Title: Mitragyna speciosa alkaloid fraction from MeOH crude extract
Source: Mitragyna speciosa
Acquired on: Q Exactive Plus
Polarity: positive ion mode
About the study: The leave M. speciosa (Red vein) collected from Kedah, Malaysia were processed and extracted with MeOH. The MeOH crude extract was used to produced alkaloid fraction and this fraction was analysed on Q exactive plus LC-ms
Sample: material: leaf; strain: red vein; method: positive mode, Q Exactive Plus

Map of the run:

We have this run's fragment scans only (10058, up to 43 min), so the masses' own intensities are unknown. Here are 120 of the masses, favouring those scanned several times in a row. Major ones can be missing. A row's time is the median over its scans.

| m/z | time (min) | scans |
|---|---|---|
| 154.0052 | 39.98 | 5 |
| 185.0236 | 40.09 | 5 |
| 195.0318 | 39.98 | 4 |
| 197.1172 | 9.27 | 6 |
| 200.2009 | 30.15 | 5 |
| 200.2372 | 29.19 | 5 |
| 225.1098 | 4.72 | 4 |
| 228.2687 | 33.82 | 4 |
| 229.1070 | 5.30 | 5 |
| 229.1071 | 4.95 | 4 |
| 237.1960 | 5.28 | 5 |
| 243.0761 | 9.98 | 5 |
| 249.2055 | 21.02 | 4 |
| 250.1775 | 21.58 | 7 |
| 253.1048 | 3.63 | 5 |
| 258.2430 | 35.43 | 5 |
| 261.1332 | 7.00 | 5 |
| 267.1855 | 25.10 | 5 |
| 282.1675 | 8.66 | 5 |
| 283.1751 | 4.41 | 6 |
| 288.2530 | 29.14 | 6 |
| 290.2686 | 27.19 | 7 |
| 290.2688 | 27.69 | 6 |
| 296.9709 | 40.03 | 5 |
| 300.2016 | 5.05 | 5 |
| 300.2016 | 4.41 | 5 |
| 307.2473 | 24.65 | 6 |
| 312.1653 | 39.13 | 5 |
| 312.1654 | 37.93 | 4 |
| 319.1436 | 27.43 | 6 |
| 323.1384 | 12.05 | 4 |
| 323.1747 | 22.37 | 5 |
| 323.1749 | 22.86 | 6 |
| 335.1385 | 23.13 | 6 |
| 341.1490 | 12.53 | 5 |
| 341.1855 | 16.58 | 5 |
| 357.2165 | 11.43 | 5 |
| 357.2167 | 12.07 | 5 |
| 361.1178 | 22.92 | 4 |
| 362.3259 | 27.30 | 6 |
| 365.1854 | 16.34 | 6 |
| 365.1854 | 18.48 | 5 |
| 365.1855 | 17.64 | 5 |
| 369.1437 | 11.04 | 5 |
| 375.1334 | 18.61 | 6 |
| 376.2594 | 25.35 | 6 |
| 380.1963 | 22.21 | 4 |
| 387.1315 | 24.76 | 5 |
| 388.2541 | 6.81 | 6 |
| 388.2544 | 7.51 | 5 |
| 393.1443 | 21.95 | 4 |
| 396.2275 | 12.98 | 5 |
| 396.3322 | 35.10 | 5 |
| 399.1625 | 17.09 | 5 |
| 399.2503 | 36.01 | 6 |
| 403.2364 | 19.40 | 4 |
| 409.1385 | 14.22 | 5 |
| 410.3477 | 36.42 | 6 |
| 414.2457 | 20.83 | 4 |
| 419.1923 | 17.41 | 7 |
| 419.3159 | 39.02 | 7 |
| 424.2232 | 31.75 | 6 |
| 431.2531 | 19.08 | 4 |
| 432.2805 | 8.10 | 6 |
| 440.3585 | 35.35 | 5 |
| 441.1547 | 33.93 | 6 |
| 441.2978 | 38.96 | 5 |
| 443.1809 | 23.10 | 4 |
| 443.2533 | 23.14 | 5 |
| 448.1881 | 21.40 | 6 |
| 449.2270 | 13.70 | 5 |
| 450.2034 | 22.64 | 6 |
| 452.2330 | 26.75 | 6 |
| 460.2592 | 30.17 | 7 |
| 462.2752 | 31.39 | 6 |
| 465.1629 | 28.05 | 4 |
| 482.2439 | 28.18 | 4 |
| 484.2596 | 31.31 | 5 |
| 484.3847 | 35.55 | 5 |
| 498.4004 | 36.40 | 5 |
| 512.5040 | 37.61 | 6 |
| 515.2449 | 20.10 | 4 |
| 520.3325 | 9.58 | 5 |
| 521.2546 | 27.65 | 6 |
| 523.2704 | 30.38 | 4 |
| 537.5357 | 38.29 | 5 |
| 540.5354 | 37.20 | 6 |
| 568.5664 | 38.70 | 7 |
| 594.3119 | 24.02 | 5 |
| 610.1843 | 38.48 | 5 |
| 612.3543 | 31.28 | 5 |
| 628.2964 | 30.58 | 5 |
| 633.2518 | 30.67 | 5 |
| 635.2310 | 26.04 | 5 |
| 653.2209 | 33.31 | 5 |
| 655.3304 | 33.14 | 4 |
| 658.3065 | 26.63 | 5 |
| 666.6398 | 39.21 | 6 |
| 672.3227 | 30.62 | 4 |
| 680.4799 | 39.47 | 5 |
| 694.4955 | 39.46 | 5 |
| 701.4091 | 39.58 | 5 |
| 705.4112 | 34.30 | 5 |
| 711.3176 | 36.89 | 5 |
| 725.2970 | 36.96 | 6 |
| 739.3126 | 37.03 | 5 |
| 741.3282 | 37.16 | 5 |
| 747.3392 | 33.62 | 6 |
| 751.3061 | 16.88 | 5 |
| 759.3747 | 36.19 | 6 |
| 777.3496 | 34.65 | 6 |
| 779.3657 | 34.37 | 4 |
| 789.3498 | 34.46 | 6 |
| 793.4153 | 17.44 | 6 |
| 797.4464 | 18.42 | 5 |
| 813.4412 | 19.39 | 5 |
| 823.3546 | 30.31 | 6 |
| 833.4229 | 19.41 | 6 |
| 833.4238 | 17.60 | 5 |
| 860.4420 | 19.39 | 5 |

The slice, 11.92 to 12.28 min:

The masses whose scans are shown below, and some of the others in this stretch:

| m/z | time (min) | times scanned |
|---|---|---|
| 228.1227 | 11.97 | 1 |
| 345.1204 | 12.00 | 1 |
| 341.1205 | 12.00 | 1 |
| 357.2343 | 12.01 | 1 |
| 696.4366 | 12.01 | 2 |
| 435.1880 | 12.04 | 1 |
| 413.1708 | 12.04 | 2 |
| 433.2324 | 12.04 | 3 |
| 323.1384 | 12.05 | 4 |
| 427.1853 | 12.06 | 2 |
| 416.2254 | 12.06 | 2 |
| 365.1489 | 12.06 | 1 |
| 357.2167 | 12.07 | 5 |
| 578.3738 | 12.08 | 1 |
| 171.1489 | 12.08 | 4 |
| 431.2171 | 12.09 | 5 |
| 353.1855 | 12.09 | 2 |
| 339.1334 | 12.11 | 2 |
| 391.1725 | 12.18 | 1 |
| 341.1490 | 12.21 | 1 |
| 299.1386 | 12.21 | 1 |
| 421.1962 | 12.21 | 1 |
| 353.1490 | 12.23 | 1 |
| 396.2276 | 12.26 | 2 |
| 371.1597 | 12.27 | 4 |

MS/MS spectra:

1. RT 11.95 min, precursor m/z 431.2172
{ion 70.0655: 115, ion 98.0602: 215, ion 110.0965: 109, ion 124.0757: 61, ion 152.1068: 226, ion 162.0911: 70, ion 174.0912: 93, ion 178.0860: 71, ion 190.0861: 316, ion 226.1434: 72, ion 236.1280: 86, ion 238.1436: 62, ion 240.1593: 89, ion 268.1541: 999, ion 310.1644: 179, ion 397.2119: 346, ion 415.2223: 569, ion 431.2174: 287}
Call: Ion C23H31N2O6+, likely [M+H]+ of C23H30N2O6; structure open. Confidence 0.96.
Assigned peaks:
  70.0655 C4H8N+
  98.0602 C5H8NO+
  110.0965 C7H12N+
  124.0757 C7H10NO+
  152.1068 C9H14NO+
  162.0911 C10H12NO+
  174.0912 C11H12NO+
  178.0860 C10H12NO2+
  190.0861 C11H12NO2+
  226.1434 C12H20NO3+
  236.1280 C13H18NO3+
  238.1436 C13H20NO3+
  240.1593 C13H22NO3+
  268.1541 C14H22NO4+
  310.1644 C16H24NO5+
  431.2174 precursor

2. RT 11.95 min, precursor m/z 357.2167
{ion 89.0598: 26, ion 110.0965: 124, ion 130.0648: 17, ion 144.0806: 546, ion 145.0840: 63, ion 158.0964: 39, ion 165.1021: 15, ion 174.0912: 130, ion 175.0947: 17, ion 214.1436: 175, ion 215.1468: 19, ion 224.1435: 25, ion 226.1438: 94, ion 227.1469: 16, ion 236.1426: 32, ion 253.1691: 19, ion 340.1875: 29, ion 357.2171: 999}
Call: Ion C21H29N2O3+, likely [M+H]+ of C21H28N2O3; structure open. Confidence 0.96. Likely class: Corynanthean-type alkaloids.
Ranked candidates for C21H28N2O3 [M+H]+:
  CCC1CN2CCc3c([nH]c4ccccc34)C2CC1C(CO)C(=O)OC (50%)
  none of these (50%)
Assigned peaks:
  110.0965 C7H12N+
  144.0806 C10H10N+
  158.0964 C11H12N+
  174.0912 C11H12NO+
  214.1436 C11H20NO3+
  224.1435 C16H18N+
  226.1438 C12H20NO3+
  236.1426 C17H18N+
  357.2171 precursor

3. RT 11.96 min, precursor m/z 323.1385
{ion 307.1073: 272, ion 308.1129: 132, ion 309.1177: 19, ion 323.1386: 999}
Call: Ion formula probably C19H19N2O3+. Confidence 0.66.
Assigned peaks:
  307.1073 C18H15N2O3+
  323.1386 precursor

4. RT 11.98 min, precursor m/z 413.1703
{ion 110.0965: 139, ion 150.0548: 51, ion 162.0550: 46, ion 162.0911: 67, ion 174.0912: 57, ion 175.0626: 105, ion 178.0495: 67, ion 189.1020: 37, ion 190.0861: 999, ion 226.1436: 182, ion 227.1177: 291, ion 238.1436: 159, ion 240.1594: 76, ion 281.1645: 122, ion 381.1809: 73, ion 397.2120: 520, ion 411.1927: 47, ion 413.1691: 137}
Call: Ion C22H25N2O6+, likely [M+H]+ of C22H24N2O6; structure open. Confidence 0.83.
Assigned peaks:
  110.0965 C7H12N+
  150.0548 C8H8NO2+
  162.0550 C9H8NO2+
  162.0911 C10H12NO+
  174.0912 C11H12NO+
  175.0626 C10H9NO2+•
  178.0495 C9H8NO3+
  190.0861 C11H12NO2+
  226.1436 C12H20NO3+
  227.1177 C14H15N2O+
  238.1436 C13H20NO3+
  281.1645 C18H21N2O+
  413.1691 precursor

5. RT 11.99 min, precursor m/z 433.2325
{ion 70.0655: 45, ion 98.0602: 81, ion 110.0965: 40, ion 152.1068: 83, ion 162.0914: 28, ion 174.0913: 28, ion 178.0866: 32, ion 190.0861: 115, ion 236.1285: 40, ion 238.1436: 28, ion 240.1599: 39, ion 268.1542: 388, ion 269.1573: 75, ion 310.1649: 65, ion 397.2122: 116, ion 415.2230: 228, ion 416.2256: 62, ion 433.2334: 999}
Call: Ion C23H33N2O6+, likely [M+H]+ of C23H32N2O6; structure open. Confidence 1.00. Likely class: Indoles and derivatives.
Ranked candidates for C23H32N2O6 [M+H]+:
  CCC1CN2CCC3(O)c4c(cccc4OC)NC3(O)C2CC1C(=COC)C(=O)OC (18%)
  none of these (82%)
Assigned peaks:
  70.0655 C4H8N+
  98.0602 C5H8NO+
  110.0965 C7H12N+
  152.1068 C9H14NO+
  162.0914 C10H12NO+
  174.0913 C11H12NO+
  178.0866 C10H12NO2+
  190.0861 C11H12NO2+
  236.1285 C13H18NO3+
  238.1436 C13H20NO3+
  240.1599 C13H22NO3+
  268.1542 C14H22NO4+
  310.1649 C16H24NO5+
  397.2122 C23H29N2O4+
  415.2230 C23H31N2O5+
  433.2334 precursor

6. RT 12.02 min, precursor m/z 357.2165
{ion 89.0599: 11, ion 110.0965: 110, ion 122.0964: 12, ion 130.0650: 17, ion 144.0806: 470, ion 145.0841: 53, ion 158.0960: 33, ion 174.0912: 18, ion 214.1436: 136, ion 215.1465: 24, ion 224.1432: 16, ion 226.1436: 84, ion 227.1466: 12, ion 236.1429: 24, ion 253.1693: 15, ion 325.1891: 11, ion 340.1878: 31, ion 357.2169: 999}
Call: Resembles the [M+H]+ spectrum of Yohimbine (COC(=O)C1C(O)CCC2CN3CCc4c([nH]c5ccccc45)C3CC21, m/z 355.2016); the precursor differs by +H2. (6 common, 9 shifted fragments) Formula C21H28N2O3, [M+H]+. The scaffold is a hypothesis.
Assigned peaks:
  130.0650 C9H8N+
  144.0806 C10H10N+
  158.0960 C11H12N+
  214.1436 C11H20NO3+
  226.1436 C12H20NO3+
  236.1429 C17H18N+
  357.2169 precursor

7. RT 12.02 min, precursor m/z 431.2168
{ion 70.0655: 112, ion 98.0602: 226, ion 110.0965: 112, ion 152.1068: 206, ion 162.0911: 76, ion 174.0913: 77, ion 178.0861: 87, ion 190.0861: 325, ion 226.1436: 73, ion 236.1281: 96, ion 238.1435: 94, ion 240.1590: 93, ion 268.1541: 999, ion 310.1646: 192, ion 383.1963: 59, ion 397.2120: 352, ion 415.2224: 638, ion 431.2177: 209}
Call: Ion C23H31N2O6+, likely [M+H]+ of C23H30N2O6; structure open. Confidence 0.96.
Assigned peaks:
  70.0655 C4H8N+
  98.0602 C5H8NO+
  110.0965 C7H12N+
  152.1068 C9H14NO+
  162.0911 C10H12NO+
  174.0913 C11H12NO+
  178.0861 C10H12NO2+
  190.0861 C11H12NO2+
  226.1436 C12H20NO3+
  236.1281 C13H18NO3+
  238.1435 C13H20NO3+
  240.1590 C13H22NO3+
  268.1541 C14H22NO4+
  310.1646 C16H24NO5+
  383.1963 C22H27N2O4+
  431.2177 precursor

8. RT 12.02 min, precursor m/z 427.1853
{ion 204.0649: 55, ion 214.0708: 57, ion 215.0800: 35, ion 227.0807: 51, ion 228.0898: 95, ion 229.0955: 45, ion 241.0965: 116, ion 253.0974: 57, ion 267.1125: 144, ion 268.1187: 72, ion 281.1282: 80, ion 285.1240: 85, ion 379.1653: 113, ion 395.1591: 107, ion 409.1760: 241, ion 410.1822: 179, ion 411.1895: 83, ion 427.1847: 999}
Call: Ion C23H27N2O6+, likely [M+H]+ of C23H26N2O6; structure open. Confidence 0.83.
Assigned peaks:
  204.0649 C11H10NO3+
  214.0708 C9H12NO5+
  215.0800 C9H13NO5+•
  227.0807 C13H11N2O2+
  228.0898 C13H12N2O2+•
  241.0965 C14H13N2O2+
  253.0974 C15H13N2O2+
  267.1125 C16H15N2O2+
  281.1282 C17H17N2O2+
  285.1240 C16H17N2O3+
  379.1653 C22H23N2O4+
  395.1591 C22H23N2O5+
  409.1760 C23H25N2O5+
  410.1822 C23H26N2O5+•
  427.1847 precursor

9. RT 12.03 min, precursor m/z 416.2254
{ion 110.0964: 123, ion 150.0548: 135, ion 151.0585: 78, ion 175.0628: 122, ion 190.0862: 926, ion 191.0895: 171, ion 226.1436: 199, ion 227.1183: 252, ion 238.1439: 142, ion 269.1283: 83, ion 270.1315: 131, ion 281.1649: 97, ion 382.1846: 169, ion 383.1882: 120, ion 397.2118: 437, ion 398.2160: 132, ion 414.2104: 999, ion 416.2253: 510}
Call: Ion formula C23H31N2O5+; adduct and structure open. What was isolated is the M+1 isotope of that ion. Confidence 0.98.

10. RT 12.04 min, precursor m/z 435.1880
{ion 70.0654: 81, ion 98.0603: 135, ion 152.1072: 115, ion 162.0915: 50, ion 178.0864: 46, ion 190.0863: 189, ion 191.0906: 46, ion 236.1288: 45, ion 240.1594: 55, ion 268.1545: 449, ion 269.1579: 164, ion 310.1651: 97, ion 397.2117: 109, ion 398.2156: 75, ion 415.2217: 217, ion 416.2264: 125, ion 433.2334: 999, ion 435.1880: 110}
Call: Ion formula C23H28N2NaO5+; adduct and structure open. This ion alone may not settle the call.

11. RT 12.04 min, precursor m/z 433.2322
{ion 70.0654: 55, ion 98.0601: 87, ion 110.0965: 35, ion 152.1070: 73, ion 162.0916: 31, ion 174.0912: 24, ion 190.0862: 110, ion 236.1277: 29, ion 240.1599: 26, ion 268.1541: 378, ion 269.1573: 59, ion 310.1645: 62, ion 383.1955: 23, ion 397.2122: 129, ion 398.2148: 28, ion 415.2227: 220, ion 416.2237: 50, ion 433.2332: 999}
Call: Ion C23H33N2O6+, likely [M+H]+ of C23H32N2O6; structure open. Confidence 1.00. Likely class: Indoles and derivatives.
Ranked candidates for C23H32N2O6 [M+H]+:
  CCC1CN2CCC3(O)c4c(cccc4OC)NC3(O)C2CC1C(=COC)C(=O)OC (18%)
  none of these (82%)
Assigned peaks:
  70.0654 C4H8N+
  98.0601 C5H8NO+
  110.0965 C7H12N+
  152.1070 C9H14NO+
  162.0916 C10H12NO+
  174.0912 C11H12NO+
  190.0862 C11H12NO2+
  236.1277 C13H18NO3+
  240.1599 C13H22NO3+
  268.1541 C14H22NO4+
  310.1645 C16H24NO5+
  383.1955 C22H27N2O4+
  397.2122 C23H29N2O4+
  415.2227 C23H31N2O5+
  433.2332 precursor

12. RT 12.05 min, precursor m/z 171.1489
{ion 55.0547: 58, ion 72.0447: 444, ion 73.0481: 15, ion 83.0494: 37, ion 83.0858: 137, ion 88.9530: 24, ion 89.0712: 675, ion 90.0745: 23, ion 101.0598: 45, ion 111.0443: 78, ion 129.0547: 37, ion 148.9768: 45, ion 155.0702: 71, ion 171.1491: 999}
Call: [M+H]+ of C9H18N2O; a weak lead is 3-Cyclohexyl-1,1-dimethylurea, CN(C)C(=O)NC1CCCCC1 or something close to it. Confidence 0.56.
Ranked candidates for C9H18N2O [M+H]+:
  3-Cyclohexyl-1,1-dimethylurea, CN(C)C(=O)NC1CCCCC1 (32%)
  none of these (68%)
Assigned peaks:
  55.0547 C4H7+
  72.0447 C3H6NO+
  83.0494 C5H7O+
  83.0858 C6H11+
  89.0712 C3H9N2O+
  171.1491 precursor

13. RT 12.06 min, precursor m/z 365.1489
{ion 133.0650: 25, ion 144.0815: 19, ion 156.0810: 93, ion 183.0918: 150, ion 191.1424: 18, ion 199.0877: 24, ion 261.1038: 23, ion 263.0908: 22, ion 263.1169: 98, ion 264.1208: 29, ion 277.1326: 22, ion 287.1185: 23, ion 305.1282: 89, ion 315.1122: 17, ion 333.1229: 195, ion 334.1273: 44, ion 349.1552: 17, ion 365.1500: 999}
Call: Ion formula probably C21H21N2O4+. Confidence 0.69.
Assigned peaks:
  133.0650 C9H9O+
  144.0815 C10H10N+
  156.0810 C11H10N+
  183.0918 C12H11N2+
  199.0877 C12H11N2O+
  261.1038 C17H13N2O+
  263.1169 C17H15N2O+
  277.1326 C18H17N2O+
  287.1185 C19H15N2O+
  305.1282 C19H17N2O2+
  315.1122 C20H15N2O2+
  333.1229 C20H17N2O3+
  365.1500 precursor

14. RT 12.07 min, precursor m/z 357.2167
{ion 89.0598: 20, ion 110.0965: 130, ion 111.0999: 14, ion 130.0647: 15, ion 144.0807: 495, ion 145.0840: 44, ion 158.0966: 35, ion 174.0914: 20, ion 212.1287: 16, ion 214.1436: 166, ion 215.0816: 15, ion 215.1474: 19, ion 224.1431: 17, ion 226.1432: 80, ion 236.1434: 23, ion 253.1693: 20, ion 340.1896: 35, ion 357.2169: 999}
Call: Ion C21H29N2O3+, likely [M+H]+ of C21H28N2O3; structure open. Confidence 0.97. Likely class: Corynanthean-type alkaloids.
Ranked candidates for C21H28N2O3 [M+H]+:
  CCC1CN2CCc3c([nH]c4ccccc34)C2CC1C(CO)C(=O)OC (50%)
  none of these (50%)
Assigned peaks:
  110.0965 C7H12N+
  144.0807 C10H10N+
  158.0966 C11H12N+
  174.0914 C11H12NO+
  214.1436 C11H20NO3+
  226.1432 C12H20NO3+
  236.1434 C17H18N+
  253.1693 C17H21N2+
  340.1896 C21H26NO3+
  357.2169 precursor

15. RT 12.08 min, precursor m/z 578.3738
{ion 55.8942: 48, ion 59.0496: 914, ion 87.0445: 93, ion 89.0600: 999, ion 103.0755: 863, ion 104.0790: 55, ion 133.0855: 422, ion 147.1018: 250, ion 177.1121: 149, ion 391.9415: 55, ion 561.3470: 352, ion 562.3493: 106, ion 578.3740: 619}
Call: Likely COCCOCCOCCOCCOCCOCCOCCOCCOCCOCCOCCOCCO (C25H52O13, [M+NH4]+). Confidence 0.72. Likely class: Organooxygen compounds.
Ranked candidates for C25H52O13 [M+NH4]+:
  COCCOCCOCCOCCOCCOCCOCCOCCOCCOCCOCCOCCO (72%)
  none of these (28%)
Assigned peaks:
  59.0496 C3H7O+
  87.0445 C4H7O2+
  89.0600 C4H9O2+
  103.0755 C5H11O2+ (piece *CCOCCOC)
  133.0855 C6H13O3+
  147.1018 C7H15O3+ (piece *CCOCCOCCOC)
  177.1121 C8H17O4+
  561.3470 C25H53O13+
  578.3740 precursor

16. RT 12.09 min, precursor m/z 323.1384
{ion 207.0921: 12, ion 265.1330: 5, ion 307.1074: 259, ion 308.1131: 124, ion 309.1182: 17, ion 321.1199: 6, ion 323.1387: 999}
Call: Ion formula probably C19H19N2O3+. Confidence 0.66.
Assigned peaks:
  207.0921 C14H11N2+
  307.1074 C18H15N2O3+
  323.1387 precursor

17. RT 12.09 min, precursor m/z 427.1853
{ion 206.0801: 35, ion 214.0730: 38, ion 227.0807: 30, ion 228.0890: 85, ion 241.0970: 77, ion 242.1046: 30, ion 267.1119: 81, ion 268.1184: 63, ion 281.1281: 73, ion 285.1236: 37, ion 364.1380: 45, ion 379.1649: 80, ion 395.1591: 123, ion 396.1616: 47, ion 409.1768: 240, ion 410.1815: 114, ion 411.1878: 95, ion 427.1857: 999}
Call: Ion formula probably C23H27N2O6+. Confidence 0.59.
Assigned peaks:
  206.0801 C11H12NO3+
  214.0730 C12H10N2O2+•
  227.0807 C13H11N2O2+
  228.0890 C13H12N2O2+•
  241.0970 C14H13N2O2+
  242.1046 C14H14N2O2+•
  267.1119 C16H15N2O2+
  268.1184 C13H18NO5+
  281.1281 C17H17N2O2+
  285.1236 C16H17N2O3+
  379.1649 C22H23N2O4+
  395.1591 C22H23N2O5+
  409.1768 C23H25N2O5+
  427.1857 precursor

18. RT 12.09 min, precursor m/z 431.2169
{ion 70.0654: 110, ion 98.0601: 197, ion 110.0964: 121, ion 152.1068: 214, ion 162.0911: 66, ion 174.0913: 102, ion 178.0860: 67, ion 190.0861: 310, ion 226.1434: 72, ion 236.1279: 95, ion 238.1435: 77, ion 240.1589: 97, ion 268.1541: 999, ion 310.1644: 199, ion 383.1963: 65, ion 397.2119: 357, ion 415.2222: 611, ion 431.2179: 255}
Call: Ion C23H31N2O6+, likely [M+H]+ of C23H30N2O6; structure open. Confidence 0.96.
Assigned peaks:
  70.0654 C4H8N+
  98.0601 C5H8NO+
  110.0964 C7H12N+
  152.1068 C9H14NO+
  162.0911 C10H12NO+
  174.0913 C11H12NO+
  178.0860 C10H12NO2+
  190.0861 C11H12NO2+
  226.1434 C12H20NO3+
  236.1279 C13H18NO3+
  238.1435 C13H20NO3+
  240.1589 C13H22NO3+
  268.1541 C14H22NO4+
  310.1644 C16H24NO5+
  383.1963 C22H27N2O4+
  431.2179 precursor

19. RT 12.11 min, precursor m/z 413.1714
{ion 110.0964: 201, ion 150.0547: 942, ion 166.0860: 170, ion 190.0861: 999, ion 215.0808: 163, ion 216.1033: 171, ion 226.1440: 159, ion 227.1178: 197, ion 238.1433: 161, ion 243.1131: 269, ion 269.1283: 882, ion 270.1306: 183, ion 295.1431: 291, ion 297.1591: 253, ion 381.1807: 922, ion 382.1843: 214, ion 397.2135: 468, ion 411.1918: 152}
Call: Ion C22H25N2O6+, likely [M+H]+ of C22H24N2O6; structure open. A better scan would help confirm this. Confidence 0.74.
Assigned peaks:
  110.0964 C7H12N+
  150.0547 C8H8NO2+
  166.0860 C9H12NO2+
  190.0861 C11H12NO2+
  215.0808 C12H11N2O2+
  216.1033 C13H14NO2+
  226.1440 C12H20NO3+
  227.1178 C14H15N2O+
  238.1433 C13H20NO3+
  243.1131 C14H15N2O2+
  269.1283 C16H17N2O2+
  295.1431 C18H19N2O2+
  297.1591 C18H21N2O2+

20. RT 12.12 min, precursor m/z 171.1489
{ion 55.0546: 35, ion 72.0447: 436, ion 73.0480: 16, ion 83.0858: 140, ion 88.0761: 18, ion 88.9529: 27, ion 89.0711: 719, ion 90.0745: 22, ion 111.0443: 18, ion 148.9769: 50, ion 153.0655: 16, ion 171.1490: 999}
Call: Ion C9H19N2O+, likely [M+H]+ of C9H18N2O; structure open. Confidence 0.89.
Ranked candidates for C9H18N2O [M+H]+:
  3-Cyclohexyl-1,1-dimethylurea, CN(C)C(=O)NC1CCCCC1 (14%)
  none of these (86%)
Assigned peaks:
  55.0546 C4H7+
  72.0447 C3H6NO+
  83.0858 C6H11+
  89.0711 C3H9N2O+
  171.1490 precursor

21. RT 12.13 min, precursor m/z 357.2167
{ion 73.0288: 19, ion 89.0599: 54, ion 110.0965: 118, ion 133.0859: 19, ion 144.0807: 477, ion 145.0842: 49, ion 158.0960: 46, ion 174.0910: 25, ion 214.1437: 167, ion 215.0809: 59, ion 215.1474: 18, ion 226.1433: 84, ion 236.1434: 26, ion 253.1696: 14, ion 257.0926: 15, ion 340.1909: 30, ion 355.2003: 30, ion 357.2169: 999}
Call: Ion C21H29N2O3+, likely [M+H]+ of C21H28N2O3; structure open. Confidence 0.97. Likely class: Corynanthean-type alkaloids.
Ranked candidates for C21H28N2O3 [M+H]+:
  CCC1CN2CCc3c([nH]c4ccccc34)C2CC1C(CO)C(=O)OC (50%)
  none of these (50%)
Assigned peaks:
  73.0288 C3H5O2+
  110.0965 C7H12N+
  144.0807 C10H10N+
  158.0960 C11H12N+
  174.0910 C11H12NO+
  214.1437 C11H20NO3+
  215.0809 C12H11N2O2+
  226.1433 C12H20NO3+
  236.1434 C17H18N+
  340.1909 C21H26NO3+
  357.2169 precursor

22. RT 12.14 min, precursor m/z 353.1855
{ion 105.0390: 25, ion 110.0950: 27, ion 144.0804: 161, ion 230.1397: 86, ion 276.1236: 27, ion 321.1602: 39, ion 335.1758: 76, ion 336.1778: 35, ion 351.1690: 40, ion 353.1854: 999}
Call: Ion C21H25N2O3+, likely [M+H]+ of C21H24N2O3; structure open. Confidence 0.82.
Assigned peaks:
  144.0804 C10H10N+
  321.1602 C20H21N2O2+
  335.1758 C21H23N2O2+
  353.1854 precursor

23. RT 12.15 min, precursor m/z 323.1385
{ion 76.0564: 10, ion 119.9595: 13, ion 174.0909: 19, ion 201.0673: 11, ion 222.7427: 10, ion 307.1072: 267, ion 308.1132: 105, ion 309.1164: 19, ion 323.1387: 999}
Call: Ion formula probably C19H19N2O3+. Confidence 0.66.
Ranked candidates for C19H18N2O3 [M+H]+:
  COC(=O)c1cccc(Nc2cc(C)nc3ccc(OC)cc23)c1 (10%)
  methyl 4-[(6-methoxy-2-methylquinolin-4-yl)amino]benzoate, COC(=O)c1ccc(Nc2cc(C)nc3ccc(OC)cc23)cc1 (4%)
  none of these (86%)
Assigned peaks:
  174.0909 C11H12NO+
  307.1072 C18H15N2O3+
  323.1387 precursor

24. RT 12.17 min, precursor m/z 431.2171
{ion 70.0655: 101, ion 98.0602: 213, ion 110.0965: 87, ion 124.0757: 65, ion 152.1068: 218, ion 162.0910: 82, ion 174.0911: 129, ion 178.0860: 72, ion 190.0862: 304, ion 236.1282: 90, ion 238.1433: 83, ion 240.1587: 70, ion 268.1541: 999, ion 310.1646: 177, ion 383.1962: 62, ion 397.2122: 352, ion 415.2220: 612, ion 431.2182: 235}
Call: Ion C23H31N2O6+, likely [M+H]+ of C23H30N2O6; structure open. Confidence 0.96.
Assigned peaks:
  70.0655 C4H8N+
  98.0602 C5H8NO+
  110.0965 C7H12N+
  124.0757 C7H10NO+
  152.1068 C9H14NO+
  162.0910 C10H12NO+
  174.0911 C11H12NO+
  178.0860 C10H12NO2+
  190.0862 C11H12NO2+
  236.1282 C13H18NO3+
  238.1433 C13H20NO3+
  240.1587 C13H22NO3+
  268.1541 C14H22NO4+
  310.1646 C16H24NO5+
  383.1962 C22H27N2O4+
  431.2182 precursor

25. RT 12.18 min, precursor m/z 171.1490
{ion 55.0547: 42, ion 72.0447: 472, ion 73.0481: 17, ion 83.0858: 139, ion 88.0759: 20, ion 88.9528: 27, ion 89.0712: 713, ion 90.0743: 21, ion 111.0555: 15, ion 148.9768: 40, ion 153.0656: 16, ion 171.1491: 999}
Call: Ion C9H19N2O+, likely [M+H]+ of C9H18N2O; structure open. Confidence 0.89.
Ranked candidates for C9H18N2O [M+H]+:
  3-Cyclohexyl-1,1-dimethylurea, CN(C)C(=O)NC1CCCCC1 (14%)
  none of these (86%)
Assigned peaks:
  55.0547 C4H7+
  72.0447 C3H6NO+
  83.0858 C6H11+
  89.0712 C3H9N2O+
  171.1491 precursor

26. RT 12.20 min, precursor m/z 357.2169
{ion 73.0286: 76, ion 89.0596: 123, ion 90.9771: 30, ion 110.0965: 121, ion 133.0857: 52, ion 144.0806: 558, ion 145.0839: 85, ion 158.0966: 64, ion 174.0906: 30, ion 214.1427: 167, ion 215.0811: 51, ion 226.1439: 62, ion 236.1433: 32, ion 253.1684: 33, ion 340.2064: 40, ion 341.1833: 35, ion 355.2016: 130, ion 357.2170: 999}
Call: Ion C21H29N2O3+, likely [M+H]+ of C21H28N2O3; structure open. Confidence 0.96. Likely class: Corynanthean-type alkaloids.
Ranked candidates for C21H28N2O3 [M+H]+:
  CCC1CN2CCc3c([nH]c4ccccc34)C2CC1C(CO)C(=O)OC (50%)
  none of these (50%)
Assigned peaks:
  73.0286 C3H5O2+
  110.0965 C7H12N+
  144.0806 C10H10N+
  158.0966 C11H12N+
  174.0906 C11H12NO+
  214.1427 C11H20NO3+
  215.0811 C12H11N2O2+
  226.1439 C12H20NO3+
  236.1433 C17H18N+
  357.2170 precursor

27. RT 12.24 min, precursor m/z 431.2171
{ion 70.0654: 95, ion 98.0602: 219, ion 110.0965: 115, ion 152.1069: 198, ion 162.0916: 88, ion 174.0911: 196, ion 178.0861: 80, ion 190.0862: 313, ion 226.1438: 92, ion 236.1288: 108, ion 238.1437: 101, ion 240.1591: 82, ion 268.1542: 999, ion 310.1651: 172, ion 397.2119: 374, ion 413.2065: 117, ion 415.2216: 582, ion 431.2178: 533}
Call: Ion C23H31N2O6+, likely [M+H]+ of C23H30N2O6; structure open. Confidence 0.95.
Assigned peaks:
  70.0654 C4H8N+
  98.0602 C5H8NO+
  110.0965 C7H12N+
  152.1069 C9H14NO+
  162.0916 C10H12NO+
  174.0911 C11H12NO+
  178.0861 C10H12NO2+
  190.0862 C11H12NO2+
  226.1438 C12H20NO3+
  236.1288 C13H18NO3+
  238.1437 C13H20NO3+
  240.1591 C13H22NO3+
  268.1542 C14H22NO4+
  310.1651 C16H24NO5+
  413.2065 C23H29N2O5+
  431.2178 precursor

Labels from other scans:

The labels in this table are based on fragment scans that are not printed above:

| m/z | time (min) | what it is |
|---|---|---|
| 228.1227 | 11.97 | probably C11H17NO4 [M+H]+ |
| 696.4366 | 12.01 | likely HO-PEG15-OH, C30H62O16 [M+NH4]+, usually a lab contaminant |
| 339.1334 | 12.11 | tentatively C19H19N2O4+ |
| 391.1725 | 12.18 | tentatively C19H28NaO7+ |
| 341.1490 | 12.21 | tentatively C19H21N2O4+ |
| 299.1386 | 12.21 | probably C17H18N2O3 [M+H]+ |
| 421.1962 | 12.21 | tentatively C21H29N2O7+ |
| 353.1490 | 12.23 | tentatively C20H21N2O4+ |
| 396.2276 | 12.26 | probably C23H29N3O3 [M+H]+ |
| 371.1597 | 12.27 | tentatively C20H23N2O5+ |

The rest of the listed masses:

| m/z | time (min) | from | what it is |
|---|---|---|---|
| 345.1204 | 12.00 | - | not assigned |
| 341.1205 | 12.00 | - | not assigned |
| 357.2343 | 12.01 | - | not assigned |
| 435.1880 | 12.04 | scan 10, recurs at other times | probably C23H28N2NaO5+ (perhaps background, or a peak's tail) |
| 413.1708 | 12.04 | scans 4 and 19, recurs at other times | probably C22H24N2O6 [M+H]+ (perhaps background, or a peak's tail) |
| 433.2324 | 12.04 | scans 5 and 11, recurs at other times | probably C23H32N2O6 [M+H]+ (perhaps background, or a peak's tail) |
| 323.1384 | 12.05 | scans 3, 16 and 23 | tentatively C19H19N2O3+ |
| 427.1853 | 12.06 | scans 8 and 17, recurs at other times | probably C23H26N2O6 [M+H]+ (perhaps background, or a peak's tail) |
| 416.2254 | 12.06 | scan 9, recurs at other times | perhaps an isotope peak of C23H31N2O5+ (perhaps background, or a peak's tail) |
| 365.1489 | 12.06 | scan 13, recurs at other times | tentatively C21H21N2O4+ (perhaps background, or a peak's tail) |
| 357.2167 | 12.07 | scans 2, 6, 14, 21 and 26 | probably C21H28N2O3 [M+H]+ |
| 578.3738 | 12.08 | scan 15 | likely COCCOCCOCCOCCOCCOCCOCCOCCOCCOCCOCCOCCO, C25H52O13 [M+NH4]+, usually a lab contaminant |
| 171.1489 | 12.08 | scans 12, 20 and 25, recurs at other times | tentatively 3-Cyclohexyl-1,1-dimethylurea or an isomer, C9H18N2O [M+H]+ (perhaps background, or a peak's tail) |
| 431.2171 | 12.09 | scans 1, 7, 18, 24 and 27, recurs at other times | probably C23H30N2O6 [M+H]+ (perhaps background, or a peak's tail) |
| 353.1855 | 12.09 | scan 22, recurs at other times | probably C21H24N2O3 [M+H]+ (perhaps background, or a peak's tail) |